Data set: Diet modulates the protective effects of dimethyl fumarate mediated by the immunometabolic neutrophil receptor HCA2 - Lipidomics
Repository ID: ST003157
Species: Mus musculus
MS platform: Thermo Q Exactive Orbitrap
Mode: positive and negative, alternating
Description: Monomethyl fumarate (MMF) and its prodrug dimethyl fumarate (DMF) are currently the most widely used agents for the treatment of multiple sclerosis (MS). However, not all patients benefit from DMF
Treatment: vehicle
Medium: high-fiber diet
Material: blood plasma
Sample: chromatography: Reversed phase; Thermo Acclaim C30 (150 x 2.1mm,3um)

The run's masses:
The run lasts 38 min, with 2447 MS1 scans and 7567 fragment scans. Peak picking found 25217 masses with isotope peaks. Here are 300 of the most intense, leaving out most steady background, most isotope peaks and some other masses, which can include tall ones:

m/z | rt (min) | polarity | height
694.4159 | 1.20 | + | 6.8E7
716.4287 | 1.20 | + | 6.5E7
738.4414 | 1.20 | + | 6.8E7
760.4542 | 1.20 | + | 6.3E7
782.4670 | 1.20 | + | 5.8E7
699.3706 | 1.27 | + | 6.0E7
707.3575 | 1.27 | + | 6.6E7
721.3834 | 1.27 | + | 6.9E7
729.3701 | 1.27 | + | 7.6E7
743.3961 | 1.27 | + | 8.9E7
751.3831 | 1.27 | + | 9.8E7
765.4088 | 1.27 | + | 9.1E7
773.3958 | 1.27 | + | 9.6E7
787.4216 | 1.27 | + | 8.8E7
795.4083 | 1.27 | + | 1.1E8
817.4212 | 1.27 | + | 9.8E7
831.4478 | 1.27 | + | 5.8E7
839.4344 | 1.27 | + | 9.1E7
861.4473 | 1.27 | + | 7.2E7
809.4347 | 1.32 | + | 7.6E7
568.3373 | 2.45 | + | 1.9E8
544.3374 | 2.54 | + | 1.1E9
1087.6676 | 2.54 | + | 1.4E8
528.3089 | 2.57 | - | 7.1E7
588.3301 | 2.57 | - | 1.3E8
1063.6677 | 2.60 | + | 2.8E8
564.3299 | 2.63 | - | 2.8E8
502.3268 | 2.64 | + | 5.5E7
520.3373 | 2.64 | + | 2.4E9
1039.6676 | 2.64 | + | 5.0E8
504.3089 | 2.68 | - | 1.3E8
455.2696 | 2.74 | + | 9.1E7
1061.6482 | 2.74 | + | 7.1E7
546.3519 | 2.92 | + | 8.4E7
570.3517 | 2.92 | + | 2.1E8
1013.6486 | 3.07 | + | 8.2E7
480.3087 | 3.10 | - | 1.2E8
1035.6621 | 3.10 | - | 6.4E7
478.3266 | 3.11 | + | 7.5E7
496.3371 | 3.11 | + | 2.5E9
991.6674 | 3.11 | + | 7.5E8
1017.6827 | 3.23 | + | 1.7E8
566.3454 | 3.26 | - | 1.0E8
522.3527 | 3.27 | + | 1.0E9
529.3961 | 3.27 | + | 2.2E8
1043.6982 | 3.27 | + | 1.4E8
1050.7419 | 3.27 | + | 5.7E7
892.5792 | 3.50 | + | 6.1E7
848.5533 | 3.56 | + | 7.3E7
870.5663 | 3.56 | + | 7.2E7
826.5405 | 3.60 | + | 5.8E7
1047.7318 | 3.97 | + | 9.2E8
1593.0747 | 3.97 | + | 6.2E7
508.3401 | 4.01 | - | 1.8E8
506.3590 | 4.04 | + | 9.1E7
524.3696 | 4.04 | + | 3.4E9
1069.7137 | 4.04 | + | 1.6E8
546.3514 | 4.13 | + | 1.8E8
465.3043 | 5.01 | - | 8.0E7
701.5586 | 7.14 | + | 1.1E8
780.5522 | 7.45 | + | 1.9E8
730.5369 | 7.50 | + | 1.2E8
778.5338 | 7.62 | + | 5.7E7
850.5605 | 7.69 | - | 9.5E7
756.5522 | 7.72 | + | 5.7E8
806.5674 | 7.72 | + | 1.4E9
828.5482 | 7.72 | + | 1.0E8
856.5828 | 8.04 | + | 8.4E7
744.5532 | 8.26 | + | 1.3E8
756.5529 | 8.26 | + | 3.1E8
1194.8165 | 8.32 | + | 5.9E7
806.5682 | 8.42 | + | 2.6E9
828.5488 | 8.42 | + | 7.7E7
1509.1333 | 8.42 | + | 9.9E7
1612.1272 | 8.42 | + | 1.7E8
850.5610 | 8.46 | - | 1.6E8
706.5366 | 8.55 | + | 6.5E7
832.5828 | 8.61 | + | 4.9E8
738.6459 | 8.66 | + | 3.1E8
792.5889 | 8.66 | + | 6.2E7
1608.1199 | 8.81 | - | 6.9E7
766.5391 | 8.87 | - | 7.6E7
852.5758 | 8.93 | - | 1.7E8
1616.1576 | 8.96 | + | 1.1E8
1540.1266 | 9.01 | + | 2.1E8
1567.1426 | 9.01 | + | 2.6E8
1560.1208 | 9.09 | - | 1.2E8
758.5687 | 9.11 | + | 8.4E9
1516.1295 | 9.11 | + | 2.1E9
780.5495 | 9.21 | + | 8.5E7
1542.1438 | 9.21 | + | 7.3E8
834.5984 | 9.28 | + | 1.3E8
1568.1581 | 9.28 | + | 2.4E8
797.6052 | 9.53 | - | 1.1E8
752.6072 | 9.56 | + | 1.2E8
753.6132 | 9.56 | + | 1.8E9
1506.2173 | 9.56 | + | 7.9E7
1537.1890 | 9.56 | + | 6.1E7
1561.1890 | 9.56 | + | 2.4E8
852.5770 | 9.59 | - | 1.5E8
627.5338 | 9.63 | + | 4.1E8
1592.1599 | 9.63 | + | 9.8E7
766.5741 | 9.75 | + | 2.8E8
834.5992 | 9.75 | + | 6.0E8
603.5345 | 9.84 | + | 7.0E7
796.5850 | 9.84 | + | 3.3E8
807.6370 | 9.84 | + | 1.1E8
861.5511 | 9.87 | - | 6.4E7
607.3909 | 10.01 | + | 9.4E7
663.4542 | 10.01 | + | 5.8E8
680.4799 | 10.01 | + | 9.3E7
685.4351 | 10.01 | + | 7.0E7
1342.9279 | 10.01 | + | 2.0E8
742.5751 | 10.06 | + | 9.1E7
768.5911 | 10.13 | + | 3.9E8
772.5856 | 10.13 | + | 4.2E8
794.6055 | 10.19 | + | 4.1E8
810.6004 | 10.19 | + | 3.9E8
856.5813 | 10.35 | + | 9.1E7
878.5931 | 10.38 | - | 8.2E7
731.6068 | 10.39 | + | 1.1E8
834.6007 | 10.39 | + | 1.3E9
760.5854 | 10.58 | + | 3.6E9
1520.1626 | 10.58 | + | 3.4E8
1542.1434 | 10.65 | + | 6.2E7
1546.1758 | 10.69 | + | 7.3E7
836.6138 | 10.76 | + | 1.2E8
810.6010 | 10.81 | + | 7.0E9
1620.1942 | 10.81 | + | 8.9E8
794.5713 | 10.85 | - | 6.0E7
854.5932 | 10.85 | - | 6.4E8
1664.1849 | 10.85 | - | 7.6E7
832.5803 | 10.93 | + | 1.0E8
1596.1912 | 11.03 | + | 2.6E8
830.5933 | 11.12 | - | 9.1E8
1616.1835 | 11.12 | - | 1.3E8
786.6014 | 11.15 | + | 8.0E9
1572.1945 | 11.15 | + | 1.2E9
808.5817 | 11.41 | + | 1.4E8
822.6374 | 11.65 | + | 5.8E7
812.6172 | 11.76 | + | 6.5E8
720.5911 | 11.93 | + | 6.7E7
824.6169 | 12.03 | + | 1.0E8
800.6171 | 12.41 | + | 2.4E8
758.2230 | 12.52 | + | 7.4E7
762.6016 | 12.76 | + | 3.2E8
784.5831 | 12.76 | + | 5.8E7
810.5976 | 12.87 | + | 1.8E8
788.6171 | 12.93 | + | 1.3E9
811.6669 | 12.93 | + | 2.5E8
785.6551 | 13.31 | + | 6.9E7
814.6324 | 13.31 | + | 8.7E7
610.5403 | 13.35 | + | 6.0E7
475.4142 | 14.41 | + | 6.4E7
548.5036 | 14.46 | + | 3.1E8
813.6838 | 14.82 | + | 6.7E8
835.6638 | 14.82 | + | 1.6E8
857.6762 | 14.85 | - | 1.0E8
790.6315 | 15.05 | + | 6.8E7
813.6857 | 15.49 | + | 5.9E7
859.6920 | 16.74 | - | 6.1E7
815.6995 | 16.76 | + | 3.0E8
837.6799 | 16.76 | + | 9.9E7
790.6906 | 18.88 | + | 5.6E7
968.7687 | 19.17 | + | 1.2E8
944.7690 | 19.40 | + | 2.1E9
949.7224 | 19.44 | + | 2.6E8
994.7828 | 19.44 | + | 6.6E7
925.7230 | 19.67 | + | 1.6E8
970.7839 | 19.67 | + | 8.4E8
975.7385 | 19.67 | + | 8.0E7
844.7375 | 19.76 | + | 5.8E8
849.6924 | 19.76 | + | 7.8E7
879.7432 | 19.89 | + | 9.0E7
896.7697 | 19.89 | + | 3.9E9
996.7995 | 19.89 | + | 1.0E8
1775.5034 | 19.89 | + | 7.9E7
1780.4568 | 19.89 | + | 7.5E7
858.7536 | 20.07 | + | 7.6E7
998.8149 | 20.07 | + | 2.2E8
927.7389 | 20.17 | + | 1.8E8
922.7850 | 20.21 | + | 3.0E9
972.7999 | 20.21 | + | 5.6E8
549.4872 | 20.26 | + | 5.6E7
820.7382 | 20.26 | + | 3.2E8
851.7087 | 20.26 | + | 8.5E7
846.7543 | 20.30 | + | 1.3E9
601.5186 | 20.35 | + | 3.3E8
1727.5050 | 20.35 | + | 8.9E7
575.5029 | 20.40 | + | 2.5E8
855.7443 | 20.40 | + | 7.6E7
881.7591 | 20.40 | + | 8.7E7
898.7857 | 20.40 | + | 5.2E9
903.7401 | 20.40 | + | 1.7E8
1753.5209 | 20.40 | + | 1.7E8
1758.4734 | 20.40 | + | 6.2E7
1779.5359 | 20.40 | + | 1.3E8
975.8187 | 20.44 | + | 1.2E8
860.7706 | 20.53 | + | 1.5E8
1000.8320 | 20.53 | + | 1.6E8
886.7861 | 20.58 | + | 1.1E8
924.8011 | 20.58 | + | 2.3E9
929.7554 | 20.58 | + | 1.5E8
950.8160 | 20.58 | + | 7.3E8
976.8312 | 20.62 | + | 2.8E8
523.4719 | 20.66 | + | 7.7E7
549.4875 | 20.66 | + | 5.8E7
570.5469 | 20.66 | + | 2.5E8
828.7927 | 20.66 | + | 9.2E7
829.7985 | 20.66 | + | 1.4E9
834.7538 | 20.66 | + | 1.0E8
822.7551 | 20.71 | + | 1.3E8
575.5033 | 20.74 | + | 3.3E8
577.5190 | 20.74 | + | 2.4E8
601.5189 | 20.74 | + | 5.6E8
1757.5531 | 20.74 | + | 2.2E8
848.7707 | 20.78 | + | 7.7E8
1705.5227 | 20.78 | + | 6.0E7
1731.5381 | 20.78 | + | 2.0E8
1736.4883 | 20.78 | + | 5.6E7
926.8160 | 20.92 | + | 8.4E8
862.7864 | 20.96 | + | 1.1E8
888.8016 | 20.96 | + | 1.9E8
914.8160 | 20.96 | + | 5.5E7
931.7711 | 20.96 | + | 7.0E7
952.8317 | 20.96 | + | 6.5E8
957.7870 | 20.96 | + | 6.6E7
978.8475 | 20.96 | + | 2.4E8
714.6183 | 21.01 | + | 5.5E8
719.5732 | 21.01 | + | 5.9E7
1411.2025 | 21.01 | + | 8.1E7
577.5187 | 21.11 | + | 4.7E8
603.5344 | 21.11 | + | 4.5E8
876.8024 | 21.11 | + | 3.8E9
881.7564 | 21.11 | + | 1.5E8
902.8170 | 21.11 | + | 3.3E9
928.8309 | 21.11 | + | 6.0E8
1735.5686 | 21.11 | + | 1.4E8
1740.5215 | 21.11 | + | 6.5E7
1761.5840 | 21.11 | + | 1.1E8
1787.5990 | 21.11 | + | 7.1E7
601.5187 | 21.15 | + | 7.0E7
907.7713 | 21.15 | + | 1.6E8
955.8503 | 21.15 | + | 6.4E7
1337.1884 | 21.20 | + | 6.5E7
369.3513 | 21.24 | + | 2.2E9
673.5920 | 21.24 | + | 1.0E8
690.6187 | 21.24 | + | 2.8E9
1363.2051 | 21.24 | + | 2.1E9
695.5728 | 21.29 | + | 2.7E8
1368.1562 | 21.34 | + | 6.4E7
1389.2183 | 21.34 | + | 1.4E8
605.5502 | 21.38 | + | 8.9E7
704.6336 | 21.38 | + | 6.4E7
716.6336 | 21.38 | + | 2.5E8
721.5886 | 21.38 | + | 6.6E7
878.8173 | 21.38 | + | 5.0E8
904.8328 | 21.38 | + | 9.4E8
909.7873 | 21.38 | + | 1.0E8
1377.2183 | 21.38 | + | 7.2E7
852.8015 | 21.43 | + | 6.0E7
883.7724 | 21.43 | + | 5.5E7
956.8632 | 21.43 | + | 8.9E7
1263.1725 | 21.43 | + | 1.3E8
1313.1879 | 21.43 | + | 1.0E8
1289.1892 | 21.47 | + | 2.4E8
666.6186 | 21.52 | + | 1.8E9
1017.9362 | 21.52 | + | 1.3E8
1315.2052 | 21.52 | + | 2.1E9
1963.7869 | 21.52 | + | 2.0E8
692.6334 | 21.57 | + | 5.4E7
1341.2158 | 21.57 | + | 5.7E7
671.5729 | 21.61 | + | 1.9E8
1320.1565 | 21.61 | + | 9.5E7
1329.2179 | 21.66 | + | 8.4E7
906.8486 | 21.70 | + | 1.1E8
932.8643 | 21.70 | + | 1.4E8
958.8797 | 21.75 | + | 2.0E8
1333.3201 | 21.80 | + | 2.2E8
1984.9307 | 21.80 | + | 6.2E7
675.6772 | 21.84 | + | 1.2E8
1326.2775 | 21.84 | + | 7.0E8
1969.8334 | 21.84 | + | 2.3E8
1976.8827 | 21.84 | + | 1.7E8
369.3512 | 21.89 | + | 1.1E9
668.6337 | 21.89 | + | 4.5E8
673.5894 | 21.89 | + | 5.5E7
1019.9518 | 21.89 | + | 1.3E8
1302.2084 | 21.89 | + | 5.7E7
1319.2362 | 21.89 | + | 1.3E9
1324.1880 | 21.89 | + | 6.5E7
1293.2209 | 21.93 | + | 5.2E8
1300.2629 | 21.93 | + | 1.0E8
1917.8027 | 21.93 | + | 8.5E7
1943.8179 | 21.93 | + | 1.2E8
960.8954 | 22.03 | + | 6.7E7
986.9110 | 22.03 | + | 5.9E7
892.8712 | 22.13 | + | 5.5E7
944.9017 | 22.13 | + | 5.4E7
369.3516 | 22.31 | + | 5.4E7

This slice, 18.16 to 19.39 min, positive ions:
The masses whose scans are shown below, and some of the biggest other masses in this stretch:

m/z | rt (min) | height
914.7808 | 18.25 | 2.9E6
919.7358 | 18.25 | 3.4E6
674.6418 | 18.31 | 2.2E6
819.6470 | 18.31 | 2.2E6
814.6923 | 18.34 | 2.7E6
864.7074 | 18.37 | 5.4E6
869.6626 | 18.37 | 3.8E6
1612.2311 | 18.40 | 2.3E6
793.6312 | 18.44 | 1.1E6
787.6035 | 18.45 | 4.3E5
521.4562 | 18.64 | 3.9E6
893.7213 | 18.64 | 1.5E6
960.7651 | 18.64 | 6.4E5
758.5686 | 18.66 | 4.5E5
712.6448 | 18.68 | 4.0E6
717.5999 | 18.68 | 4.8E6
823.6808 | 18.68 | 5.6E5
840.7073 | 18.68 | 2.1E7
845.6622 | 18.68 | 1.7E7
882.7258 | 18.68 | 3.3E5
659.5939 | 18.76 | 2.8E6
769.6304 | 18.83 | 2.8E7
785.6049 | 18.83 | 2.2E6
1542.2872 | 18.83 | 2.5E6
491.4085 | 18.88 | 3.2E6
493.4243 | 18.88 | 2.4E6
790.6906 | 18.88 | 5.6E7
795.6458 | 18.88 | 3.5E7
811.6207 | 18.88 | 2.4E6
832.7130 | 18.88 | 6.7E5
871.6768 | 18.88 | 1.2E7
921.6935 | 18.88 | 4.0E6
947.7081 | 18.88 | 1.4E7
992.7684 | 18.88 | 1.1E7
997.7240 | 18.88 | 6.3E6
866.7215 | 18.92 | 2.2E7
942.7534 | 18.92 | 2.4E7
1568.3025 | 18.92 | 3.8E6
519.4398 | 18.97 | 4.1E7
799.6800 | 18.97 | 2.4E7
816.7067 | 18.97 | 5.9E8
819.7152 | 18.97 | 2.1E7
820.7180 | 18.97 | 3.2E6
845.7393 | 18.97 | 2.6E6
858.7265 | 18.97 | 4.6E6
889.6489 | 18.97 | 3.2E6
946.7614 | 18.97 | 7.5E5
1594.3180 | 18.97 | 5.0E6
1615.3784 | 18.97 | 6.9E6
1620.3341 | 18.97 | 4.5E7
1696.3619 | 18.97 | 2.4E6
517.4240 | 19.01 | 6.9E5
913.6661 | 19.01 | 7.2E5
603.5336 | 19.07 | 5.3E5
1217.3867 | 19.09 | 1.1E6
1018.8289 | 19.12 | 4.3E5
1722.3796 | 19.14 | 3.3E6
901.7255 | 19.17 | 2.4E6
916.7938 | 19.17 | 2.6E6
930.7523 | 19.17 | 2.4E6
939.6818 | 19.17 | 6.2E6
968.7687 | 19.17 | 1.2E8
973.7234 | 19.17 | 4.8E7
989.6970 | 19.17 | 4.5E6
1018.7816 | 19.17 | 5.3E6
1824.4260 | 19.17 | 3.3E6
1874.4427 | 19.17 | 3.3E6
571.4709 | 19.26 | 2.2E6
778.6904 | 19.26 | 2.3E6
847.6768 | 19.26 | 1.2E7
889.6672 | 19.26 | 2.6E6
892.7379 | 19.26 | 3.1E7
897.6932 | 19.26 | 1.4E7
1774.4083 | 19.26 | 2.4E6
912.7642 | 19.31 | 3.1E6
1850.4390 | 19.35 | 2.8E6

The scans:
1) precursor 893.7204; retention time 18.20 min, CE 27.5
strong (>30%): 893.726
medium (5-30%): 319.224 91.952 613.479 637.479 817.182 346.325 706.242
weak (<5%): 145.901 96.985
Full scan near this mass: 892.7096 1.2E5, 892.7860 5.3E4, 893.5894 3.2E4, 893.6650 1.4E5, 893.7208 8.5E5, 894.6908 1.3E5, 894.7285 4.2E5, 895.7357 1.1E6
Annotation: Ion formula probably C55H98NaO7+.
Fragment ions: 319.224 C18H32NaO3+; 346.325 C24H42O+•; 613.479 C37H66NaO5+; 637.479 C39H66NaO5+; 893.726 C55H98NaO7+ precursor

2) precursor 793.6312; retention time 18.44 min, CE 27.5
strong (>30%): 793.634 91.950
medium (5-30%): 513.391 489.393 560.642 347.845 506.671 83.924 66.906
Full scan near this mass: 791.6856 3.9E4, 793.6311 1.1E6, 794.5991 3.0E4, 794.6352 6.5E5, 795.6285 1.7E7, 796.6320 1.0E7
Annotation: The ion is C49H86NaO6+. This ion alone may not settle the call.

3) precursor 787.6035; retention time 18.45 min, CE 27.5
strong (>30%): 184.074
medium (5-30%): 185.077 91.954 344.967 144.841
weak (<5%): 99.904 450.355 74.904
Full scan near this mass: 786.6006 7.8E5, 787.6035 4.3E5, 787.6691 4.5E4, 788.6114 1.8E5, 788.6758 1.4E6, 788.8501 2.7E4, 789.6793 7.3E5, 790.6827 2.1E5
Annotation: The ion is C44H85NO8P+. Likely class: Glycerophospholipids. What was isolated is the M+1 isotope of that ion.

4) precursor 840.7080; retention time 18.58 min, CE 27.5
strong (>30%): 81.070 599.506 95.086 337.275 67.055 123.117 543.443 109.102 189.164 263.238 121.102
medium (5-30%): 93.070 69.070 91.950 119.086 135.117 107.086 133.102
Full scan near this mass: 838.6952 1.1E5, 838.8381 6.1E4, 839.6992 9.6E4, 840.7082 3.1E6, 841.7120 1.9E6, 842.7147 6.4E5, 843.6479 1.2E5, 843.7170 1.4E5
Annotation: Level 3: TG 50:6 | C53H90O6 | [M+NH4]+.
Fragment ions: 67.055 C5H7+; 69.070 C5H9+; 81.070 C6H9+; 93.070 C7H9+; 95.086 C7H11+; 107.086 C8H11+; 109.102 C8H13+; 119.086 C9H11+; 121.102 C9H13+; 123.117 C9H15+; 133.102 C10H13+; 135.117 C10H15+; 189.164 C14H21+; 263.238 C18H31O+; 337.275 C21H37O3+; 543.443 C35H59O4+; 599.506 C39H67O4+

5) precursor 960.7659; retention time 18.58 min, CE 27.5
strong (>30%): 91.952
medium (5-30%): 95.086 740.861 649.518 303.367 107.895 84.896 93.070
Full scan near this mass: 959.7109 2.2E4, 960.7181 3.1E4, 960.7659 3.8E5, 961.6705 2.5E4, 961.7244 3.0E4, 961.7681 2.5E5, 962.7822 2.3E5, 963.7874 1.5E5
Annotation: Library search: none. No formula scored well. Small ions: 95.086 C7H11+, 93.070 C7H9+.

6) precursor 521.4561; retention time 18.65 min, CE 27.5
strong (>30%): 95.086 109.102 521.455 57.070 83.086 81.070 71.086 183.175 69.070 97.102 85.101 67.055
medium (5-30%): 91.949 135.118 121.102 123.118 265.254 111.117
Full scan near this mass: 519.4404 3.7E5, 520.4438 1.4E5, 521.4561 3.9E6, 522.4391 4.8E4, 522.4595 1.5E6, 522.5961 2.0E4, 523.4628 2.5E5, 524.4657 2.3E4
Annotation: Ion C33H61O4+, likely [M+H-H2O]+ of C33H62O5; structure open. Likely class: Glycerolipids.
Fragment ions: 57.070 C4H9+; 67.055 C5H7+; 69.070 C5H9+; 71.086 C5H11+; 81.070 C6H9+; 83.086 C6H11+; 85.101 C6H13+; 95.086 C7H11+; 97.102 C7H13+; 109.102 C8H13+; 111.117 C8H15+; 121.102 C9H13+; 123.118 C9H15+; 135.118 C10H15+; 183.175 C12H23O+; 265.254 C18H33O+; 521.455 C33H61O4+ precursor

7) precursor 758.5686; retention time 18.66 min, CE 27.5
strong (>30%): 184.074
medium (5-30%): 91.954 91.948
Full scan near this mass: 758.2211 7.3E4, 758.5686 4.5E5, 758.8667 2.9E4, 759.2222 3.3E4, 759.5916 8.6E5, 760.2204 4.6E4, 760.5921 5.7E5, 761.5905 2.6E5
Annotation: Ion C42H81NO8P+, likely [M+H]+ of C42H80NO8P; structure open. Likely class: Glycerophospholipids.
Fragment ions: 184.074 C5H15NO4P+

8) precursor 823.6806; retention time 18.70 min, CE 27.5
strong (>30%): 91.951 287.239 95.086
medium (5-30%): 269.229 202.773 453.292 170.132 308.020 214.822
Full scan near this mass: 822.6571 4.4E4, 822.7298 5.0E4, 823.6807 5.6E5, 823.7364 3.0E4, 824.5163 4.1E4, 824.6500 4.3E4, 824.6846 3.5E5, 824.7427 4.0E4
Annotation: Ion formula probably C53H91O6+. Some main peaks are unassigned, so the spectrum may be mixed.

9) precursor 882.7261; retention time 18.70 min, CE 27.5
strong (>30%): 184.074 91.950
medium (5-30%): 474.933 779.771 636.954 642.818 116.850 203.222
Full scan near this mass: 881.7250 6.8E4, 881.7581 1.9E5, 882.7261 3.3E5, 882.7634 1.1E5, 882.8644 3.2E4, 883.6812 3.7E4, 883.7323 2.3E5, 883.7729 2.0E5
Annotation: [M+H]+ of PC O-44:3, C52H100NO7P (rule-based lipid annotation).
Fragment ions: 184.074 C5H15NO4P+

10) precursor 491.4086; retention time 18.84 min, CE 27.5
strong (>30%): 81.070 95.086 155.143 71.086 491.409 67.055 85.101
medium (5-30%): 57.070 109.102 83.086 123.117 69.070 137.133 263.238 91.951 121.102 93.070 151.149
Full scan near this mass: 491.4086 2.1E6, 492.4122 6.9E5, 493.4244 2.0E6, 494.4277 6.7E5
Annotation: Ion C31H55O4+, likely [M+H-H2O]+ of C31H56O5; structure open. Likely class: Glycerolipids.
Fragment ions: 57.070 C4H9+; 67.055 C5H7+; 69.070 C5H9+; 71.086 C5H11+; 81.070 C6H9+; 83.086 C6H11+; 85.101 C6H13+; 93.070 C7H9+; 95.086 C7H11+; 109.102 C8H13+; 121.102 C9H13+; 123.117 C9H15+; 137.133 C10H17+; 151.149 C11H19+; 155.143 C10H19O+; 263.238 C18H31O+; 491.409 C31H55O4+ precursor

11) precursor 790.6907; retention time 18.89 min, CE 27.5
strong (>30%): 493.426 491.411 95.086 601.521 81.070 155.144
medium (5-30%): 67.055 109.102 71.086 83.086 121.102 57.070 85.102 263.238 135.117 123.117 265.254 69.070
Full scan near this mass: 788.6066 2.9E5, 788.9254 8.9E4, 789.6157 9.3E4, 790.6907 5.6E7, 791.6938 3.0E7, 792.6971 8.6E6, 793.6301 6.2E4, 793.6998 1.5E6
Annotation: Lipid: TG 46:3 (C49H88O6, [M+NH4]+).
Fragment ions: 57.070 C4H9+; 67.055 C5H7+; 69.070 C5H9+; 71.086 C5H11+; 81.070 C6H9+; 83.086 C6H11+; 85.102 C6H13+; 95.086 C7H11+; 109.102 C8H13+; 121.102 C9H13+; 123.117 C9H15+; 135.117 C10H15+; 155.144 C10H19O+; 263.238 C18H31O+; 265.254 C18H33O+; 491.411 C31H55O4+; 493.426 C31H57O4+; 601.521 C39H69O4+ (loss of C10H23NO2)

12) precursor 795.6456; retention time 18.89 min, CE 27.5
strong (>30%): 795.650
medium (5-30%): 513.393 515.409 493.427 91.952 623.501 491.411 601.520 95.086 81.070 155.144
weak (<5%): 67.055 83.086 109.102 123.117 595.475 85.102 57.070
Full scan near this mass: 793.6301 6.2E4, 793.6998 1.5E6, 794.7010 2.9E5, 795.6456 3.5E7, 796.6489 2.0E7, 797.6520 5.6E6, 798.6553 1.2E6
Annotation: Elutes with scan 11, and the two masses fit one molecule, C49H88O6, as [M+NH4]+ there and [M+Na]+ here. So this ion is probably C49H88NaO6+.
Fragment ions: 57.070 C4H9+; 67.055 C5H7+; 81.070 C6H9+; 83.086 C6H11+; 85.102 C6H13+; 95.086 C7H11+; 109.102 C8H13+; 123.117 C9H15+; 155.144 C10H19O+; 595.475 C37H64NaO4+; 623.501 C39H68NaO4+ (loss of C10H20O2); 795.650 C49H88NaO6+ precursor

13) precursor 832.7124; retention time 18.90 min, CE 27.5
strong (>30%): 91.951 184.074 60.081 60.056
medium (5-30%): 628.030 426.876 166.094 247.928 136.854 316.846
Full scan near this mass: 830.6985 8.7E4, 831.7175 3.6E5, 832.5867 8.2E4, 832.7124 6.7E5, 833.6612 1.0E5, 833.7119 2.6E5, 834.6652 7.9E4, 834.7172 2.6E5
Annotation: ether phosphatidylcholine; PC O-40:0; C48H98NO7P; [M+H]+.
Fragment ions: 60.081 C3H10N+; 184.074 C5H15NO4P+

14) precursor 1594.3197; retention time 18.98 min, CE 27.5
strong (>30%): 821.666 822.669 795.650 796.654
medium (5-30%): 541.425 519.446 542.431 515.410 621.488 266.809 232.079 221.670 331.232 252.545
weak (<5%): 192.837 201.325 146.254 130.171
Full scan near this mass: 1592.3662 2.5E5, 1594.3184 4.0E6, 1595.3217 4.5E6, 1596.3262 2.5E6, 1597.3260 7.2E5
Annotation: Ion formula probably C102H177O12+. This ion alone may not settle the call. Some main peaks are unassigned, so the spectrum may be mixed.

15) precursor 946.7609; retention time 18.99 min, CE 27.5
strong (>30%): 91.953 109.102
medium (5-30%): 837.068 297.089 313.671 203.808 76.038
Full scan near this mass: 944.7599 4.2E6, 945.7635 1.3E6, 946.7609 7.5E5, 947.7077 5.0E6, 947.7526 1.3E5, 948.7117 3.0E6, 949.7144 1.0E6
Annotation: Ion formula probably C57H105NO7P+. Some main peaks are unassigned, so the spectrum may be mixed.

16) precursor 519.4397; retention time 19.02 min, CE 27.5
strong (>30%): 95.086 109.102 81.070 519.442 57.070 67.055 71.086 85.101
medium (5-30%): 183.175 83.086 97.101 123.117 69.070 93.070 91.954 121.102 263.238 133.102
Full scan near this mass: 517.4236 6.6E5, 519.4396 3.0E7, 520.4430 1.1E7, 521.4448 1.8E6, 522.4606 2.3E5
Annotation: Ion formula probably C33H59O4+. Likely class: Glycerolipids.
Fragment ions: 57.070 C4H9+; 67.055 C5H7+; 69.070 C5H9+; 71.086 C5H11+; 81.070 C6H9+; 83.086 C6H11+; 85.101 C6H13+; 93.070 C7H9+; 95.086 C7H11+; 97.101 C7H13+; 109.102 C8H13+; 121.102 C9H13+; 123.117 C9H15+; 133.102 C10H13+; 183.175 C12H23O+; 263.238 C18H31O+; 519.442 C33H59O4+ precursor

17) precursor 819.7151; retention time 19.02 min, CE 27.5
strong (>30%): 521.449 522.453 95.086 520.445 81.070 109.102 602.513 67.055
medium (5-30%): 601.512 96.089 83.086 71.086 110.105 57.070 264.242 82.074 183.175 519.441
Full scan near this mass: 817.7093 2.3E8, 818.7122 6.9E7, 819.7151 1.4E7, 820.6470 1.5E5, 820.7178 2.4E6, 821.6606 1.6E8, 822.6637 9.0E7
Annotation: Ion formula probably C50H95N2O6+. This ion alone may not settle the call.
Fragment ions: 57.070 C4H9+; 67.055 C5H7+; 71.086 C5H11+; 81.070 C6H9+; 83.086 C6H11+; 95.086 C7H11+; 109.102 C8H13+; 183.175 C12H23O+; 521.449 C32H59NO4+•; 522.453 C32H60NO4+; 601.512 C38H67NO4+•; 602.513 C38H68NO4+

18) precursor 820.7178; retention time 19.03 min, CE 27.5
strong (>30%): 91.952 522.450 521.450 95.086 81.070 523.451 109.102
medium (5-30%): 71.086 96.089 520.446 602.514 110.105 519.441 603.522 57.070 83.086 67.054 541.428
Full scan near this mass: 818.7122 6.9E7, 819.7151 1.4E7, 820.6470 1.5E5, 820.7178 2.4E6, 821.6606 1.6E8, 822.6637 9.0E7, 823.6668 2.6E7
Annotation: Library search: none. No formula scored well. Small ions: 109.102 C8H13+, 95.086 C7H11+, 83.086 C6H11+, 81.070 C6H9+, 71.086 C5H11+, 67.054 C5H7+, 57.070 C4H9+.

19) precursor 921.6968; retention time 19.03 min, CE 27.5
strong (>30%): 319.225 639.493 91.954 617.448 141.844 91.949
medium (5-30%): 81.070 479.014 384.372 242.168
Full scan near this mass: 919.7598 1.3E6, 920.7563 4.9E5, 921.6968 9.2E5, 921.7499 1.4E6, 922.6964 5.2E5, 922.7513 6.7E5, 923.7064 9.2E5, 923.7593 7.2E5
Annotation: The ion is C59H94NaO6+. This ion alone may not settle the call. The spectrum may be mixed.

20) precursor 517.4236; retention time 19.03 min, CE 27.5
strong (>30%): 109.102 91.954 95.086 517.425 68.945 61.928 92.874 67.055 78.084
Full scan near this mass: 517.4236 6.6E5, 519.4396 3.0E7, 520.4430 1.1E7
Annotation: Ion formula probably C31H58NaO4+. This ion alone may not settle the call.

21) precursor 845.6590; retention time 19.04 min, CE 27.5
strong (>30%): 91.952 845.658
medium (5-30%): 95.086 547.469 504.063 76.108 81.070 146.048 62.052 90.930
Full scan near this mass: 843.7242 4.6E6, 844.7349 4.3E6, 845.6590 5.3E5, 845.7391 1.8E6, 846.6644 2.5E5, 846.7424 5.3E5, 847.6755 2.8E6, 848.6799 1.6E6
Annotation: This mass peaks at the same time as that of scan 4, and the two masses fit one molecule, C53H90O6, as [M+NH4]+ there and [M+Na]+ here. Without that clue: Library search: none. No formula scored well. Small ions: 95.086 C7H11+, 81.070 C6H9+. The spectrum may be mixed.

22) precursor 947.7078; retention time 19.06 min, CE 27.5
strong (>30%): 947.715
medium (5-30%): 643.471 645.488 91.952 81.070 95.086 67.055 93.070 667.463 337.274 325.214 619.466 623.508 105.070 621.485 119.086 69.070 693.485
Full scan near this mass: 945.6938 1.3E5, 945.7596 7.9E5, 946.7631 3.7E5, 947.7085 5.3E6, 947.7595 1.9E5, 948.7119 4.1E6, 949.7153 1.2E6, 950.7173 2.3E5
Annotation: Ion formula probably C61H96NaO6+.
Fragment ions: 67.055 C5H7+; 69.070 C5H9+; 81.070 C6H9+; 93.070 C7H9+; 95.086 C7H11+; 105.070 C8H9+; 119.086 C9H11+; 325.214 C20H30NaO2+; 621.485 C39H66NaO4+; 693.485 C45H66NaO4+; 947.715 C61H96NaO6+ precursor

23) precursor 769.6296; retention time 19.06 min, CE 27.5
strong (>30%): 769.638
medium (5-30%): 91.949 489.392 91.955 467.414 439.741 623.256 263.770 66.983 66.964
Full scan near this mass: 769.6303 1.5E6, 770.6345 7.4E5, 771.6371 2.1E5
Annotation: The ion is C47H86NaO6+. A better scan would help confirm this.

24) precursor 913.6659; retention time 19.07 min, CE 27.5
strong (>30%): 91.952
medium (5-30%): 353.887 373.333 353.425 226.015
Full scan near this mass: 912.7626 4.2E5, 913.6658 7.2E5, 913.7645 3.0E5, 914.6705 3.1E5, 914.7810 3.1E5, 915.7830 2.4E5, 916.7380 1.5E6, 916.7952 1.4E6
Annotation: Ion formula probably C57H94KO6+. This ion alone may not settle the call. Some main peaks are unassigned, so the spectrum may be mixed.

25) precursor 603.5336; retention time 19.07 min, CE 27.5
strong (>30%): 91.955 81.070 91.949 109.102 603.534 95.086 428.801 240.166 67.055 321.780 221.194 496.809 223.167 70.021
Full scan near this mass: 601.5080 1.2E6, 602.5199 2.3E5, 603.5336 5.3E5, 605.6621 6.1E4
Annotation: Ion formula probably C39H71O4+. A better scan would help confirm this. Some main peaks are unassigned, so the spectrum may be mixed.

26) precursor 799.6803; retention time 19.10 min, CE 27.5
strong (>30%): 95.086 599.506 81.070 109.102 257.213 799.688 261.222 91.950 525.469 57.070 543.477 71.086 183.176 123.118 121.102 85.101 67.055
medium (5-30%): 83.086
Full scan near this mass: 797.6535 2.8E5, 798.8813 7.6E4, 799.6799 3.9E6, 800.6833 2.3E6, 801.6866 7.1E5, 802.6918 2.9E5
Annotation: Ion formula probably C51H91O6+.
Fragment ions: 57.070 C4H9+; 67.055 C5H7+; 71.086 C5H11+; 81.070 C6H9+; 83.086 C6H11+; 85.101 C6H13+; 95.086 C7H11+; 109.102 C8H13+; 121.102 C9H13+; 123.118 C9H15+; 183.176 C12H23O+; 257.213 C15H29O3+; 261.222 C18H29O+; 525.469 C36H61O2+; 543.477 C36H63O3+; 599.506 C39H67O4+; 799.688 C51H91O6+ precursor

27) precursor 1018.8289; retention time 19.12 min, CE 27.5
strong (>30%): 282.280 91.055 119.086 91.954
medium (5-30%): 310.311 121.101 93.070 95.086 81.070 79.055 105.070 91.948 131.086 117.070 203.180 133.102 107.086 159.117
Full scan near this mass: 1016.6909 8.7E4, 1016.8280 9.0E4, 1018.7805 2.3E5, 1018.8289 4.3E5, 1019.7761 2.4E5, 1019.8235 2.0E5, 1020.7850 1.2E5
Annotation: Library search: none. No formula scored well. Small ions: 159.117 C12H15+, 133.102 C10H13+, 131.086 C10H11+, 121.101 C9H13+, 119.086 C9H11+, 117.070 C9H9+, 107.086 C8H11+, 105.070 C8H9+, 95.086 C7H11+, 93.070 C7H9+, 91.055 C7H7+, 81.070 C6H9+, 79.055 C6H7+.

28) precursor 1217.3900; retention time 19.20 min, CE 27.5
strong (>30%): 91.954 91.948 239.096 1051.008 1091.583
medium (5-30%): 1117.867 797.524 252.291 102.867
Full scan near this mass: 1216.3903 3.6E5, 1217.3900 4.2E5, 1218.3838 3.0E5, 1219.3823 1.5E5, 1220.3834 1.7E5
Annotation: Likely siloxane background ion. A better scan would help confirm this.

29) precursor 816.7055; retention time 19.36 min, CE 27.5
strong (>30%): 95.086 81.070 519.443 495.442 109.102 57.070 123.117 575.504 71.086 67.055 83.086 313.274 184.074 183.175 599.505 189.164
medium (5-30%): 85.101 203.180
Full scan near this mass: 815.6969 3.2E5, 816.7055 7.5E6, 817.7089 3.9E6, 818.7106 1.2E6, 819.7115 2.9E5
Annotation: This mass peaks at the same time as that of scan 26, and together they fit one molecule, C51H90O6, as [M+H]+ there and [M+NH4]+ here. Level 3: TG 48:4 | C51H90O6 | [M+NH4]+.
Fragment ions: 57.070 C4H9+; 67.055 C5H7+; 71.086 C5H11+; 81.070 C6H9+; 83.086 C6H11+; 85.101 C6H13+; 95.086 C7H11+; 109.102 C8H13+; 123.117 C9H15+; 183.175 C12H23O+; 189.164 C14H21+; 203.180 C15H23+; 313.274 C19H37O3+; 495.442 C31H59O4+; 519.443 C33H59O4+; 575.504 C37H67O4+; 599.505 C39H67O4+

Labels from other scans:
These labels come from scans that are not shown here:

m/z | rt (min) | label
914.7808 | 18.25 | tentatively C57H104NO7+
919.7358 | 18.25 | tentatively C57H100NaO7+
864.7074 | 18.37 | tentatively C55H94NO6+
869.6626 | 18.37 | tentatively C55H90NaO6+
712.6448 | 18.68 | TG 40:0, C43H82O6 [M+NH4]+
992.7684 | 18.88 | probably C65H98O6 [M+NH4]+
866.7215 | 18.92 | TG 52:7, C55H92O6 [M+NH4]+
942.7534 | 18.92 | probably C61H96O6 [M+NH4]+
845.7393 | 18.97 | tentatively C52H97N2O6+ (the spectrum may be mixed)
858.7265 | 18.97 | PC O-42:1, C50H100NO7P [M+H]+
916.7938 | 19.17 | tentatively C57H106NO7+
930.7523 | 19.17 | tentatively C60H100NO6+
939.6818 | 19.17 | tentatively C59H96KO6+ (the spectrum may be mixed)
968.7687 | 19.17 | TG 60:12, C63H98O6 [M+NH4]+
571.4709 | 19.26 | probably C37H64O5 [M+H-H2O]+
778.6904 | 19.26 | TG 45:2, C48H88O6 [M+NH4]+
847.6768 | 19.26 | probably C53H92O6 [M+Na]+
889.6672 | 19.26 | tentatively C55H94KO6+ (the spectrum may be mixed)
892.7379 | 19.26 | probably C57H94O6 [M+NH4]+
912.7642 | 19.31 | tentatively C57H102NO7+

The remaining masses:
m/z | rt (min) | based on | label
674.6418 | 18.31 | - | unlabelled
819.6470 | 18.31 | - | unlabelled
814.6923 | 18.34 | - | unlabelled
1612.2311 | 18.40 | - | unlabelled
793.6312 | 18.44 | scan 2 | probably C49H86NaO6+
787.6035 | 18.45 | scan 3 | perhaps an isotope peak of C44H85NO8P+
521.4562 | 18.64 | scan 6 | probably C33H62O5 [M+H-H2O]+
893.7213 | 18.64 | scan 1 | tentatively C55H98NaO7+
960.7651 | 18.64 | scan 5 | unlabelled
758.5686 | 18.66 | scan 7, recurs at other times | probably C42H80NO8P [M+H]+ (perhaps background, or a peak's tail)
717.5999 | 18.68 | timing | probably [M+Na]+ of the molecule that gives 712.6448 (TG 40:0)
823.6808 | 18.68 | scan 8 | tentatively C53H91O6+ (the spectrum may be mixed)
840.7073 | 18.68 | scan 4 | TG 50:6, C53H90O6 [M+NH4]+
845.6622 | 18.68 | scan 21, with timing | probably [M+Na]+ of the molecule that gives 840.7073 (TG 50:6)
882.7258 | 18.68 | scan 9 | PC O-44:3, C52H100NO7P [M+H]+
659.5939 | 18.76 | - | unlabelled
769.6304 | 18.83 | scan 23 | probably C47H86NaO6+
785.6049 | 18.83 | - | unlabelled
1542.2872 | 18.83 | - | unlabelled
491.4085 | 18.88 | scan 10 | probably C31H56O5 [M+H-H2O]+
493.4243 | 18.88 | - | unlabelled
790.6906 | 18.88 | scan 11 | TG 46:3, C49H88O6 [M+NH4]+
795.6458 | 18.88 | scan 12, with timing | probably [M+Na]+ of the molecule that gives 790.6906 (TG 46:3)
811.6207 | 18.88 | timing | probably [M+K]+ of the molecule that gives 790.6906 (TG 46:3)
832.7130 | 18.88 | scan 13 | PC O-40:0, C48H98NO7P [M+H]+
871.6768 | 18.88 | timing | probably [M+Na]+ of the molecule that gives 866.7215 (TG 52:7)
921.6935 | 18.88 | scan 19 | probably C59H94NaO6+ (the spectrum may be mixed)
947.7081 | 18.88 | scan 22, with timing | probably [M+Na]+ of the molecule that gives 942.7534 (C61H96O6)
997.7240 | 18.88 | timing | probably [M+Na]+ of the molecule that gives 992.7684 (C65H98O6)
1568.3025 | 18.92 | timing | probably [2M+Na]+ of the molecule that gives 790.6906 (TG 46:3)
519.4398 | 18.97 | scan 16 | tentatively C33H59O4+
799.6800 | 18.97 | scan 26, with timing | probably [M+H]+ of the molecule that gives 816.7067 (TG 48:4)
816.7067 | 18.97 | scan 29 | TG 48:4, C51H90O6 [M+NH4]+
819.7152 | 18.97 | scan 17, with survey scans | probably an isotope peak of 816.7067, and not the ion that its scan alone suggests
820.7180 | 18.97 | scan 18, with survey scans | probably an isotope peak of 816.7067
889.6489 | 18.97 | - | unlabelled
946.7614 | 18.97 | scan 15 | tentatively C57H105NO7P+ (the spectrum may be mixed)
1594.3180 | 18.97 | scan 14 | tentatively C102H177O12+ (the spectrum may be mixed)
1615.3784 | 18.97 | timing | probably [2M+NH4]+ of the molecule that gives 816.7067 (TG 48:4)
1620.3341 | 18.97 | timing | probably [2M+Na]+ of the molecule that gives 816.7067 (TG 48:4)
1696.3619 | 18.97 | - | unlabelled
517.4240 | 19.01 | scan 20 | tentatively C31H58NaO4+
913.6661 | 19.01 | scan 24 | tentatively C57H94KO6+ (the spectrum may be mixed)
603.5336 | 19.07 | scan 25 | tentatively C39H71O4+ (the spectrum may be mixed)
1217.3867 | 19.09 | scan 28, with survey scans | probably an isotope peak of 1216.3865
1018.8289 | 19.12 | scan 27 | unlabelled
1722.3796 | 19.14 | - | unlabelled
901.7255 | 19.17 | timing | probably [M+H]+ of the molecule that gives 939.6818 (tentatively C59H96O6)
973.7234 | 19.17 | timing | probably [M+Na]+ of the molecule that gives 968.7687 (TG 60:12)
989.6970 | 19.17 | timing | probably [M+K]+ of the molecule that gives 968.7687 (TG 60:12)
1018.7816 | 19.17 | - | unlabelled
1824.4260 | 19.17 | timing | probably [2M+Na]+ of the molecule that gives 939.6818 (tentatively C59H96O6)
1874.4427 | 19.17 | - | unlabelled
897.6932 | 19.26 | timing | probably [M+Na]+ of the molecule that gives 892.7379 (C57H94O6)
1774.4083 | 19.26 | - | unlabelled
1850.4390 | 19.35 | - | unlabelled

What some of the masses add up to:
- At 18.68 min, 2 masses probably come from one molecule, TG 50:6 (C53H90O6): 840.7073 [M+NH4]+ and 845.6622 [M+Na]+.
- At 18.68 min, 2 masses probably come from one molecule, TG 40:0 (C43H82O6): 712.6448 [M+NH4]+ and 717.5999 [M+Na]+.
- At 18.88 min, 4 masses probably come from one molecule, TG 46:3 (C49H88O6): 790.6906 [M+NH4]+, 795.6458 [M+Na]+, 811.6207 [M+K]+ and 1568.3025 [2M+Na]+.
- At 18.88 min, 2 masses probably come from one molecule, C65H98O6: 992.7684 [M+NH4]+ and 997.7240 [M+Na]+.
- At 18.92 min, 2 masses probably come from one molecule, TG 52:7 (C55H92O6): 866.7215 [M+NH4]+ and 871.6768 [M+Na]+.
- At 18.92 min, 2 masses probably come from one molecule, C61H96O6: 942.7534 [M+NH4]+ and 947.7081 [M+Na]+.
- At 18.97 min, 4 masses probably come from one molecule, TG 48:4 (C51H90O6): 816.7067 [M+NH4]+, 799.6800 [M+H]+, 1620.3341 [2M+Na]+ and 1615.3784 [2M+NH4]+.
- At 19.17 min, 3 masses probably come from one molecule, TG 60:12 (C63H98O6): 968.7687 [M+NH4]+, 973.7234 [M+Na]+ and 989.6970 [M+K]+.
- At 19.17 min, 3 masses probably come from one molecule, C59H96O6: 939.6818 [M+K]+, 901.7255 [M+H]+ and 1824.4260 [2M+Na]+.
- At 19.26 min, 2 masses probably come from one molecule, C57H94O6: 892.7379 [M+NH4]+ and 897.6932 [M+Na]+.